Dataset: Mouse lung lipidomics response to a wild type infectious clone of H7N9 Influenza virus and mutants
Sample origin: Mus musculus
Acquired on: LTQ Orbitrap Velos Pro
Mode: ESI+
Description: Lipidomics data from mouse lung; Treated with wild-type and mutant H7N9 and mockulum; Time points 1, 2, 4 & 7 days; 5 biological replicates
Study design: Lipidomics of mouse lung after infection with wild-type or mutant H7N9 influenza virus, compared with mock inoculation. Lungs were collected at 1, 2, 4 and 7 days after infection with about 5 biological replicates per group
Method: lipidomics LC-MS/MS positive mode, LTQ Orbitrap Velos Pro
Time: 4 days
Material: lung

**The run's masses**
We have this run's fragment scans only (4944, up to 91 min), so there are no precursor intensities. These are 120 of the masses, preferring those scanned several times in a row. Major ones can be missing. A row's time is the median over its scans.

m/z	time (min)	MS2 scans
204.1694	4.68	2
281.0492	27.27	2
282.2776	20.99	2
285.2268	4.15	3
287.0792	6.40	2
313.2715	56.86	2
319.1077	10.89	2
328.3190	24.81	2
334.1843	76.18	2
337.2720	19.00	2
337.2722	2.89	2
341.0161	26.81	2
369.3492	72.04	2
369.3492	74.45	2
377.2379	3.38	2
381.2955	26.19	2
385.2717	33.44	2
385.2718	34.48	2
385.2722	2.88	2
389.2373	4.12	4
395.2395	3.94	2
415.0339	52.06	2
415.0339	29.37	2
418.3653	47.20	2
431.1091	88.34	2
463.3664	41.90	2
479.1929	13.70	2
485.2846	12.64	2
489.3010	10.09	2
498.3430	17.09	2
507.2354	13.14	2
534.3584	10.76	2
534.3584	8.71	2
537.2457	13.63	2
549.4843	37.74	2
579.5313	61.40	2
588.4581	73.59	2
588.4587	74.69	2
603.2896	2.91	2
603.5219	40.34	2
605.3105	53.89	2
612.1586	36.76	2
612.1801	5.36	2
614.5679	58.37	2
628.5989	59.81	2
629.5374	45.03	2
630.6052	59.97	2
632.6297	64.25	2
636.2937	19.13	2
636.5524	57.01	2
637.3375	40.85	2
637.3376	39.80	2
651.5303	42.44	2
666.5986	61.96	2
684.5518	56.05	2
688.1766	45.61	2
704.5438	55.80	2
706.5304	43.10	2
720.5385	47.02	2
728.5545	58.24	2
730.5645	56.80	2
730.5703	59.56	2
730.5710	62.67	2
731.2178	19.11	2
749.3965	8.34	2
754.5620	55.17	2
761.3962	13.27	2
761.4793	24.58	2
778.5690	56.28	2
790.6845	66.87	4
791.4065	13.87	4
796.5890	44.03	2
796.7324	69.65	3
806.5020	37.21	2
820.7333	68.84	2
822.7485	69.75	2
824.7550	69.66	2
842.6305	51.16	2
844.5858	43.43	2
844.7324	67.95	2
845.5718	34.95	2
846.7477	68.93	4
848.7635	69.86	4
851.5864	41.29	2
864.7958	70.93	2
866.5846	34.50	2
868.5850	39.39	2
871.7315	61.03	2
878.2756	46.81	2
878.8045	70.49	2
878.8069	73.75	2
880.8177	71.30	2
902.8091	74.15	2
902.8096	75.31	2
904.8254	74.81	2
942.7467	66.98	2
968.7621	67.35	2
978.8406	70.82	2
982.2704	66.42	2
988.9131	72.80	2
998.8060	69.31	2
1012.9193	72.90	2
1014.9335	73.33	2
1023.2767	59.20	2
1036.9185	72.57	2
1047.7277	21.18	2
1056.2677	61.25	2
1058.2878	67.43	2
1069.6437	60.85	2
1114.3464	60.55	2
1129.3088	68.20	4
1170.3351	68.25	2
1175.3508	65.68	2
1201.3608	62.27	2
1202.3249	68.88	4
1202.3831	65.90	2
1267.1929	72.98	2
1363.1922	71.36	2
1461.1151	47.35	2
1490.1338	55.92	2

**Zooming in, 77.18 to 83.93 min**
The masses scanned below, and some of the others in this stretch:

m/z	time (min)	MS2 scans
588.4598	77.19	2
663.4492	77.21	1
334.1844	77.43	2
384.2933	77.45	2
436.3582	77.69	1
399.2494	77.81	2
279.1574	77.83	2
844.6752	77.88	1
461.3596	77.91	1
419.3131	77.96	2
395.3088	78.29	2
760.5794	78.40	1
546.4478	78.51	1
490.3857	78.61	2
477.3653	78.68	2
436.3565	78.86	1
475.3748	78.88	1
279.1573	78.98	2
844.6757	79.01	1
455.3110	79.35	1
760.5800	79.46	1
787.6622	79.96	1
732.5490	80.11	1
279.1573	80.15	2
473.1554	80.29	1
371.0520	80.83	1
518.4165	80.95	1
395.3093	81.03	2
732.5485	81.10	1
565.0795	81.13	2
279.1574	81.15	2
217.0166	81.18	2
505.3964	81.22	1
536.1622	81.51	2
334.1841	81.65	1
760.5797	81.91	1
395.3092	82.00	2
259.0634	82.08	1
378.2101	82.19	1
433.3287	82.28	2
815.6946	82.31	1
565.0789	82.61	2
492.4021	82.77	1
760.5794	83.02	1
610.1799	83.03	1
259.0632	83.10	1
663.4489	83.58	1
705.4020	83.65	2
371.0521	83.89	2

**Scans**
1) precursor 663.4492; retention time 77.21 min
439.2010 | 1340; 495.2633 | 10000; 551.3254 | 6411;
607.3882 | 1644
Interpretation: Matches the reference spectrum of Tris(2,4-di-tert-butylphenyl)phosphate. Formula C42H63O4P, ion [M+H]+, structure CC(C)(C)c1ccc(OP(=O)(Oc2ccc(C(C)(C)C)cc2C(C)(C)C)Oc2ccc(C(C)(C)C)cc2C(C)(C)C)c(C(C)(C)C)c1.
Peak assignments: m/z 607.3882 C38H56O4P+ loss of C4H8; m/z 551.3254 C34H48O4P+; m/z 495.2633 C30H40O4P+; m/z 439.2010 C26H32O4P+

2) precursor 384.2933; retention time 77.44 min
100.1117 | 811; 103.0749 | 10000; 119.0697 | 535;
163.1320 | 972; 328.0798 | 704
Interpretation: Likely formula C18H38O7 ([M+NH4]+, ion C18H42NO7+). Estimated probability 0.92.
Peak assignments: m/z 163.1320 C8H19O3+; m/z 119.0697 C5H11O3+; m/z 103.0749 C5H11O2+
Candidates for C18H38O7 [M+NH4]+, with the chance of each: CCCCOCCOCCOCOCOCCOCCOCCCC (in silico) (0.21); none of these (0.79)

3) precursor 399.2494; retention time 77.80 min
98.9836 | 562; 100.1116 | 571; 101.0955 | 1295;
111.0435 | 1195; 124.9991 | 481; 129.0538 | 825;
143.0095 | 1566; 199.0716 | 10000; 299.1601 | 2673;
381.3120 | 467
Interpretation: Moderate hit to Tri(butoxyethyl)phosphate, CCCCOCCOP(=O)(OCCOCCCC)OCCOCCCC; C18H39O7P as [M+H]+. The formula is firmer than the structure.
Peak assignments: m/z 299.1601 C12H28O6P+; m/z 199.0716 C6H16O5P+; m/z 143.0095 C2H8O5P+; m/z 124.9991 C2H6O4P+; m/z 101.0955 C6H13O+; m/z 98.9836 H4O4P+

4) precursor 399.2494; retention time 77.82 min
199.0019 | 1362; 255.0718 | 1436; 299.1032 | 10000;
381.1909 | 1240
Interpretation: Composition C18H40O7P+; not identified further. This scan alone may not settle the call. Much of the strong signal is not assigned to this ion.

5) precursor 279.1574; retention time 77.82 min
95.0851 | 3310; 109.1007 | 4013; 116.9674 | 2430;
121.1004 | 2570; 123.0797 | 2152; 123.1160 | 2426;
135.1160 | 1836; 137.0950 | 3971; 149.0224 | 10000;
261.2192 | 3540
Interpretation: Likely formula C16H22O4 ([M+H]+, ion C16H23O4+). Estimated probability 0.85.
Peak assignments: m/z 149.0224 C8H5O3+; m/z 137.0950 C9H13O+; m/z 135.1160 C10H15+; m/z 123.1160 C9H15+; m/z 123.0797 C8H11O+; m/z 121.1004 C9H13+; m/z 109.1007 C8H13+; m/z 95.0851 C7H11+
Candidates for C16H22O4 [M+H]+, with the chance of each: Dibutyl phthalate, CCCCOC(=O)c1ccccc1C(=O)OCCCC (0.26); MEHP, CCCCC(CC)COC(=O)c1ccccc1C(=O)O (0.09); Diisobutyl phthalate, CC(C)COC(=O)c1ccccc1C(=O)OCC(C)C (0.08); Octyl hydrogen phthalate, CCCCCCCCOC(=O)c1ccccc1C(=O)O (0.04); none of these (0.53)

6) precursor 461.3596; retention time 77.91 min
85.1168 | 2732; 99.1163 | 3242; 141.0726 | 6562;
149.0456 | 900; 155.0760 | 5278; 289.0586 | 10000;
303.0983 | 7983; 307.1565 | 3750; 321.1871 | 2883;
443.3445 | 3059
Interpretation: Composition C29H49O4+; not identified further. This scan alone may not settle the call. Much of the strong signal is not assigned to this ion.

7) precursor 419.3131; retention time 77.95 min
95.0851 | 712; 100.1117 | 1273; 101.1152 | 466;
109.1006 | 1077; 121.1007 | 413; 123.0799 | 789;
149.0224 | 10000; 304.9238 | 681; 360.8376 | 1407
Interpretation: Likely formula C26H42O4 ([M+H]+, ion C26H43O4+). Estimated probability 0.94.
Peak assignments: m/z 149.0224 C8H5O3+; m/z 123.0799 C8H11O+; m/z 121.1007 C9H13+; m/z 109.1006 C8H13+; m/z 95.0851 C7H11+

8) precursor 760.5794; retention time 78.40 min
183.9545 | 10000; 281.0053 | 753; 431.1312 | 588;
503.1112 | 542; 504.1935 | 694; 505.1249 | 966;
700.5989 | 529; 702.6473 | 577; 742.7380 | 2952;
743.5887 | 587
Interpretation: Composition C42H83NO8P+; not identified further. Estimated probability 0.92.

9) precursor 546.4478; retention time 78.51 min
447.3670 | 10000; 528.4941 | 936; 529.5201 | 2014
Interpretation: Candidate ion formulas, none certain: C34H60NO4+, score 0.14.

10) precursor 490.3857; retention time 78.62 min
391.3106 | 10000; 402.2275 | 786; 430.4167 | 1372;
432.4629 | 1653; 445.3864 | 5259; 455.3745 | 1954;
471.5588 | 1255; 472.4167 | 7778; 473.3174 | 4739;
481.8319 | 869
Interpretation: Ion formula probably C30H52NO4+.

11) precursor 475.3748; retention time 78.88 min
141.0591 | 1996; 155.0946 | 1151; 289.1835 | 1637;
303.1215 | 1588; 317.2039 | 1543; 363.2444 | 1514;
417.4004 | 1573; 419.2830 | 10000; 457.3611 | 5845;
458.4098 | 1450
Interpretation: Ion formula probably C30H51O4+. Much of the strong signal is not assigned to this ion.

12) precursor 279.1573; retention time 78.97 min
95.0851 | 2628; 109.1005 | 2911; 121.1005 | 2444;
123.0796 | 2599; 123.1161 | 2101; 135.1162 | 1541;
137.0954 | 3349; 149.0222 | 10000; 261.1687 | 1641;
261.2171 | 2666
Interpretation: Likely formula C16H22O4 ([M+H]+, ion C16H23O4+). Estimated probability 1.00.
Peak assignments: m/z 149.0222 C8H5O3+; m/z 137.0954 C9H13O+; m/z 135.1162 C10H15+; m/z 123.1161 C9H15+; m/z 123.0796 C8H11O+; m/z 121.1005 C9H13+; m/z 109.1005 C8H13+; m/z 95.0851 C7H11+
Candidates for C16H22O4 [M+H]+, with the chance of each: Dibutyl phthalate, CCCCOC(=O)c1ccccc1C(=O)OCCCC (0.28); Diisobutyl phthalate, CC(C)COC(=O)c1ccccc1C(=O)OCC(C)C (0.08); MEHP, CCCCC(CC)COC(=O)c1ccccc1C(=O)O (0.06); Octyl hydrogen phthalate, CCCCCCCCOC(=O)c1ccccc1C(=O)O (0.04); none of these (0.54)

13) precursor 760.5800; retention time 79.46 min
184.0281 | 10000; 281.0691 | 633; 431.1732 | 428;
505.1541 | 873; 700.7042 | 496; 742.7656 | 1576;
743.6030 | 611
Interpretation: Composition C42H83NO8P+; not identified further. Estimated probability 0.91. Class: Glycerophospholipids.
Peak assignments: m/z 184.0281 C8H9O3P+•

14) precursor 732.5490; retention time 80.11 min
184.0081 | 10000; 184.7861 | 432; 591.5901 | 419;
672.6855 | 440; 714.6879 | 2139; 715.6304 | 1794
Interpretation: Candidate ion formulas, none certain: C40H79NO8P+, score 0.24.

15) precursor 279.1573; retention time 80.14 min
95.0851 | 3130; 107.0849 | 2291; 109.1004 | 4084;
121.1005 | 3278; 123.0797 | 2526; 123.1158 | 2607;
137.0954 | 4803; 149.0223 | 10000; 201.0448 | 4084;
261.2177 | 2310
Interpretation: Likely formula C16H22O4 ([M+H]+, ion C16H23O4+). Estimated probability 1.00.
Peak assignments: m/z 149.0223 C8H5O3+; m/z 137.0954 C9H13O+; m/z 123.1158 C9H15+; m/z 123.0797 C8H11O+; m/z 121.1005 C9H13+; m/z 109.1004 C8H13+; m/z 107.0849 C8H11+; m/z 95.0851 C7H11+

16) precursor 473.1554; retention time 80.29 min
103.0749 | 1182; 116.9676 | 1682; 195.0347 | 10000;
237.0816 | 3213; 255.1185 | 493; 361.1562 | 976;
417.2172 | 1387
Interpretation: Fragments with one fitting formula: 103.0749 C5H11O2+.

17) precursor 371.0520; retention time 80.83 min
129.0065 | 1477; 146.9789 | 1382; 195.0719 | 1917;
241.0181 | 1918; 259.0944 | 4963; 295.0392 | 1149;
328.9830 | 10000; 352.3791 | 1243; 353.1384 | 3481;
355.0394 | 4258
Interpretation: Reads as metal adduct ion. This scan alone may not settle the call. Estimated probability 0.76.

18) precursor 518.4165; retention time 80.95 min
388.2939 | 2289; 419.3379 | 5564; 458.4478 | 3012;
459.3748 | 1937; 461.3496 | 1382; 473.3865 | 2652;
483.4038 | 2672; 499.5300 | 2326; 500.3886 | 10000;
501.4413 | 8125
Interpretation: Ion formula probably C32H56NO4+. This scan alone may not settle the call.

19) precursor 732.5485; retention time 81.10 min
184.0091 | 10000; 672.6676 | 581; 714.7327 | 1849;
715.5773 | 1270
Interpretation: Ion formula probably C40H79NO8P+. This scan alone may not settle the call.

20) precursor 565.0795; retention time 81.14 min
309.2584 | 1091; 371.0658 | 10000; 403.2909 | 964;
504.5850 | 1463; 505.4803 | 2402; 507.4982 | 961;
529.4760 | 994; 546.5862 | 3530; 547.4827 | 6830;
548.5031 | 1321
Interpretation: Ion formula probably C16H27N2O16P2+.

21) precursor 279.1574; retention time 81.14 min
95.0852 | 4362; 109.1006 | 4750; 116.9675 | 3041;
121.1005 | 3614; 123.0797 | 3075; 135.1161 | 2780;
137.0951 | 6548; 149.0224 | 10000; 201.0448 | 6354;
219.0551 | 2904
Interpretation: Composition C16H23O4+; not identified further. Estimated probability 1.00.
Peak assignments: m/z 149.0224 C8H5O3+; m/z 137.0951 C9H13O+; m/z 135.1161 C10H15+; m/z 123.0797 C8H11O+; m/z 121.1005 C9H13+; m/z 109.1006 C8H13+; m/z 95.0852 C7H11+
Candidates for C16H22O4 [M+H]+, with the chance of each: Dibutyl phthalate, CCCCOC(=O)c1ccccc1C(=O)OCCCC (0.12); none of these (0.88)

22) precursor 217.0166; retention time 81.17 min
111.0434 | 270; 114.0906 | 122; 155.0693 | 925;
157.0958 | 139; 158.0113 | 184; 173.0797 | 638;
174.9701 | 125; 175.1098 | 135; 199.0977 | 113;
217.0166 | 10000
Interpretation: Mass differences fit C3H6 to 174.9701. Fragments with one fitting formula: 111.0434 C6H7O2+.

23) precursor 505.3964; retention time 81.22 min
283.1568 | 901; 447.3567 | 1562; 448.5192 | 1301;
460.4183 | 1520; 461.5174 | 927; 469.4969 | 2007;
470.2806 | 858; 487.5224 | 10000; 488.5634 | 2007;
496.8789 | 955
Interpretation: Ion formula probably C30H53N2O4+. This scan alone may not settle the call. Much of the strong signal is not assigned to this ion.

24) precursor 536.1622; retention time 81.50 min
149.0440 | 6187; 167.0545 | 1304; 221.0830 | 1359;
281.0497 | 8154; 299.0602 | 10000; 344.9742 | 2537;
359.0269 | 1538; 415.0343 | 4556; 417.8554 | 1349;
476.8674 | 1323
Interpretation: Fragments with one fitting formula: 149.0440 C5H9O5+.

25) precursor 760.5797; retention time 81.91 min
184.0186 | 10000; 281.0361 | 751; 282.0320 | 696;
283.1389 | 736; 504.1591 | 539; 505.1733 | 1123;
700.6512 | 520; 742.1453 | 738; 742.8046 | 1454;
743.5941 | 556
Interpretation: Ion formula probably C42H83NO8P+. Much of the strong signal is not assigned to this ion.

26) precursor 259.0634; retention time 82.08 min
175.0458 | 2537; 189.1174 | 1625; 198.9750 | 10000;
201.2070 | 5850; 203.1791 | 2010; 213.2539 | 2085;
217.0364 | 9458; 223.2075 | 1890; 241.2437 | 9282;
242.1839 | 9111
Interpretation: No confident match or formula.

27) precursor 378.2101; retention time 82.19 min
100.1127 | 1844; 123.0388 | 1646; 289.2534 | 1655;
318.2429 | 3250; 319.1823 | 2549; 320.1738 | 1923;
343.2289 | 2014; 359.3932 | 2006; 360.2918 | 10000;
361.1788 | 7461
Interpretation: No confident match or formula.

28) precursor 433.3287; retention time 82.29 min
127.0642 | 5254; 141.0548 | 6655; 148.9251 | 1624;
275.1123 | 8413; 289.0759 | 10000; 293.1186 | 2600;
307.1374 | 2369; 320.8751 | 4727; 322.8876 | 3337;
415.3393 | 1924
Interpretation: Ion formula probably C27H45O4+. Much of the strong signal is not assigned to this ion.

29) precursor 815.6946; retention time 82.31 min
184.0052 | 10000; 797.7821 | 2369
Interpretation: Ion formula probably C47H96N2O6P+. This scan alone may not settle the call. Much of the strong signal is not assigned to this ion.

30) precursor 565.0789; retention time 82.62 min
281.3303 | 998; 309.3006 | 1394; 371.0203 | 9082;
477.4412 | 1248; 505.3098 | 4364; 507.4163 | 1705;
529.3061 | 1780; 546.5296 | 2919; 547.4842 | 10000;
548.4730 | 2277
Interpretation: Ion formula probably C16H27N2O16P2+.

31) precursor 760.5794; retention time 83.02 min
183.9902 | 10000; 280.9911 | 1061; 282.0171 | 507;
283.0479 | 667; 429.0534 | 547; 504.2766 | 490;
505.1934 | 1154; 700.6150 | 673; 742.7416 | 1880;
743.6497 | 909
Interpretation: Tentatively the lipid PC 34:1 (C42H83NO8P, [M]+). Estimated probability 0.58.
Peak assignments: m/z 183.9902 C7H5O4P+•

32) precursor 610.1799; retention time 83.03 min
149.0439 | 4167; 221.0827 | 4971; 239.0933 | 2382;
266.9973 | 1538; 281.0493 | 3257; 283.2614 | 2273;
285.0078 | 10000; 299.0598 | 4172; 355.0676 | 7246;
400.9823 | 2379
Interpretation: Fragments with one fitting formula: 149.0439 C5H9O5+.

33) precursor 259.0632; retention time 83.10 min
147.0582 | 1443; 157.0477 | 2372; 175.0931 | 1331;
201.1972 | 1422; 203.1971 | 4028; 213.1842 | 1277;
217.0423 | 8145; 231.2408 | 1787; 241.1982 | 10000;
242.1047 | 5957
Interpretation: Unknown.

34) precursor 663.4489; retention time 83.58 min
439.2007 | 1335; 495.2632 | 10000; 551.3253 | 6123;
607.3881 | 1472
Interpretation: [M+H]+ of Tris(2,4-di-tert-butylphenyl)phosphate (C42H63O4P); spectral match. CC(C)(C)c1ccc(OP(=O)(Oc2ccc(C(C)(C)C)cc2C(C)(C)C)Oc2ccc(C(C)(C)C)cc2C(C)(C)C)c(C(C)(C)C)c1.
Peak assignments: m/z 607.3881 C38H56O4P+ loss of C4H8; m/z 551.3253 C34H48O4P+; m/z 495.2632 C30H40O4P+; m/z 439.2007 C26H32O4P+

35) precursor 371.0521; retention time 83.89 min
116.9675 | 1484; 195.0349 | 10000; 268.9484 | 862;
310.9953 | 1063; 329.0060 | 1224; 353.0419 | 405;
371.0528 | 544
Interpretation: Reads as metal adduct ion. Estimated probability 0.78.

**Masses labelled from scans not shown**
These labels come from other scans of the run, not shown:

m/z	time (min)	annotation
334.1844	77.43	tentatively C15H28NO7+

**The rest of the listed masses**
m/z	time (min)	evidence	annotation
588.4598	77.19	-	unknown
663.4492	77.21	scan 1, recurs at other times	putatively Tris(2,4-di-tert-butylphenyl)phosphate, C42H63O4P [M+H]+, usually a lab contaminant (perhaps background, or a peak's tail)
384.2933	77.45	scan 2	probably C18H38O7 [M+NH4]+
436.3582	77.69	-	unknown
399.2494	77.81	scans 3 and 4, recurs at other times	tentatively Tri(butoxyethyl)phosphate or an isomer, C18H39O7P [M+H]+, usually a lab contaminant (perhaps background, or a peak's tail)
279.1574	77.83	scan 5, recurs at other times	probably C16H22O4 [M+H]+ (perhaps background, or a peak's tail)
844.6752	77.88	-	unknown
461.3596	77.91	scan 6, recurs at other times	probably C29H49O4+ (the spectrum may be mixed) (perhaps background, or a peak's tail)
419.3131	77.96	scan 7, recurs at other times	probably C26H42O4 [M+H]+ (perhaps background, or a peak's tail)
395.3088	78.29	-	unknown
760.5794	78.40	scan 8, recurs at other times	C42H83NO8P+ (perhaps background, or a peak's tail)
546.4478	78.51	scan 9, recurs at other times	unknown (perhaps background, or a peak's tail)
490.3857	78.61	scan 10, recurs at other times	tentatively C30H52NO4+ (perhaps background, or a peak's tail)
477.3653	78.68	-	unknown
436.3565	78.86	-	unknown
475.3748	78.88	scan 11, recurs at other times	tentatively C30H51O4+ (the spectrum may be mixed) (perhaps background, or a peak's tail)
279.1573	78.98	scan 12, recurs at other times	probably C16H22O4 [M+H]+ (perhaps background, or a peak's tail)
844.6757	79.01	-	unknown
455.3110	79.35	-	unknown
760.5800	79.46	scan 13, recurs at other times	C42H83NO8P+ (perhaps background, or a peak's tail)
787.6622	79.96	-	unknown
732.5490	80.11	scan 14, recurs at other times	unknown (perhaps background, or a peak's tail)
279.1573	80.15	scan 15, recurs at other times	probably C16H22O4 [M+H]+ (perhaps background, or a peak's tail)
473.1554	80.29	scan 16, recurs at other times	unknown (perhaps background, or a peak's tail)
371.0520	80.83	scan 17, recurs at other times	probably a metal adduct ion (perhaps background, or a peak's tail)
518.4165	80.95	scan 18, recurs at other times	tentatively C32H56NO4+ (perhaps background, or a peak's tail)
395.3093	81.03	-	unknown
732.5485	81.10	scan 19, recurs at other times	tentatively C40H79NO8P+ (perhaps background, or a peak's tail)
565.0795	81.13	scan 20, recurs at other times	tentatively C16H27N2O16P2+ (perhaps background, or a peak's tail)
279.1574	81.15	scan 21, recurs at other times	C16H23O4+ (perhaps background, or a peak's tail)
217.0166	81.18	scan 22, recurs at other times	unknown (perhaps background, or a peak's tail)
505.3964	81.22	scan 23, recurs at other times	tentatively C30H53N2O4+ (the spectrum may be mixed) (perhaps background, or a peak's tail)
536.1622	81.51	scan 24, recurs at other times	unknown (perhaps background, or a peak's tail)
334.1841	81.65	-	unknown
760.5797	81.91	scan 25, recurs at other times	tentatively C42H83NO8P+ (the spectrum may be mixed) (perhaps background, or a peak's tail)
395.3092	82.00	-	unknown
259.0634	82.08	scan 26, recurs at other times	unknown (perhaps background, or a peak's tail)
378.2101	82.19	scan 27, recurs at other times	unknown (perhaps background, or a peak's tail)
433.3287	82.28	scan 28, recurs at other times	tentatively C27H45O4+ (the spectrum may be mixed) (perhaps background, or a peak's tail)
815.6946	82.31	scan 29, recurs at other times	tentatively C47H96N2O6P+ (the spectrum may be mixed) (perhaps background, or a peak's tail)
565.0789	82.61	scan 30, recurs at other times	tentatively C16H27N2O16P2+ (perhaps background, or a peak's tail)
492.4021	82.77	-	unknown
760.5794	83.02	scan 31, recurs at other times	tentatively PC 34:1, C42H83NO8P [M]+ (perhaps background, or a peak's tail)
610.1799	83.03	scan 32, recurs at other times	unknown (perhaps background, or a peak's tail)
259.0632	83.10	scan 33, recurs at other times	unknown (perhaps background, or a peak's tail)
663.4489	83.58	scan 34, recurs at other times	putatively Tris(2,4-di-tert-butylphenyl)phosphate, C42H63O4P [M+H]+, usually a lab contaminant (perhaps background, or a peak's tail)
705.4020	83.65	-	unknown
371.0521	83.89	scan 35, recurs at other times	probably a metal adduct ion (perhaps background, or a peak's tail)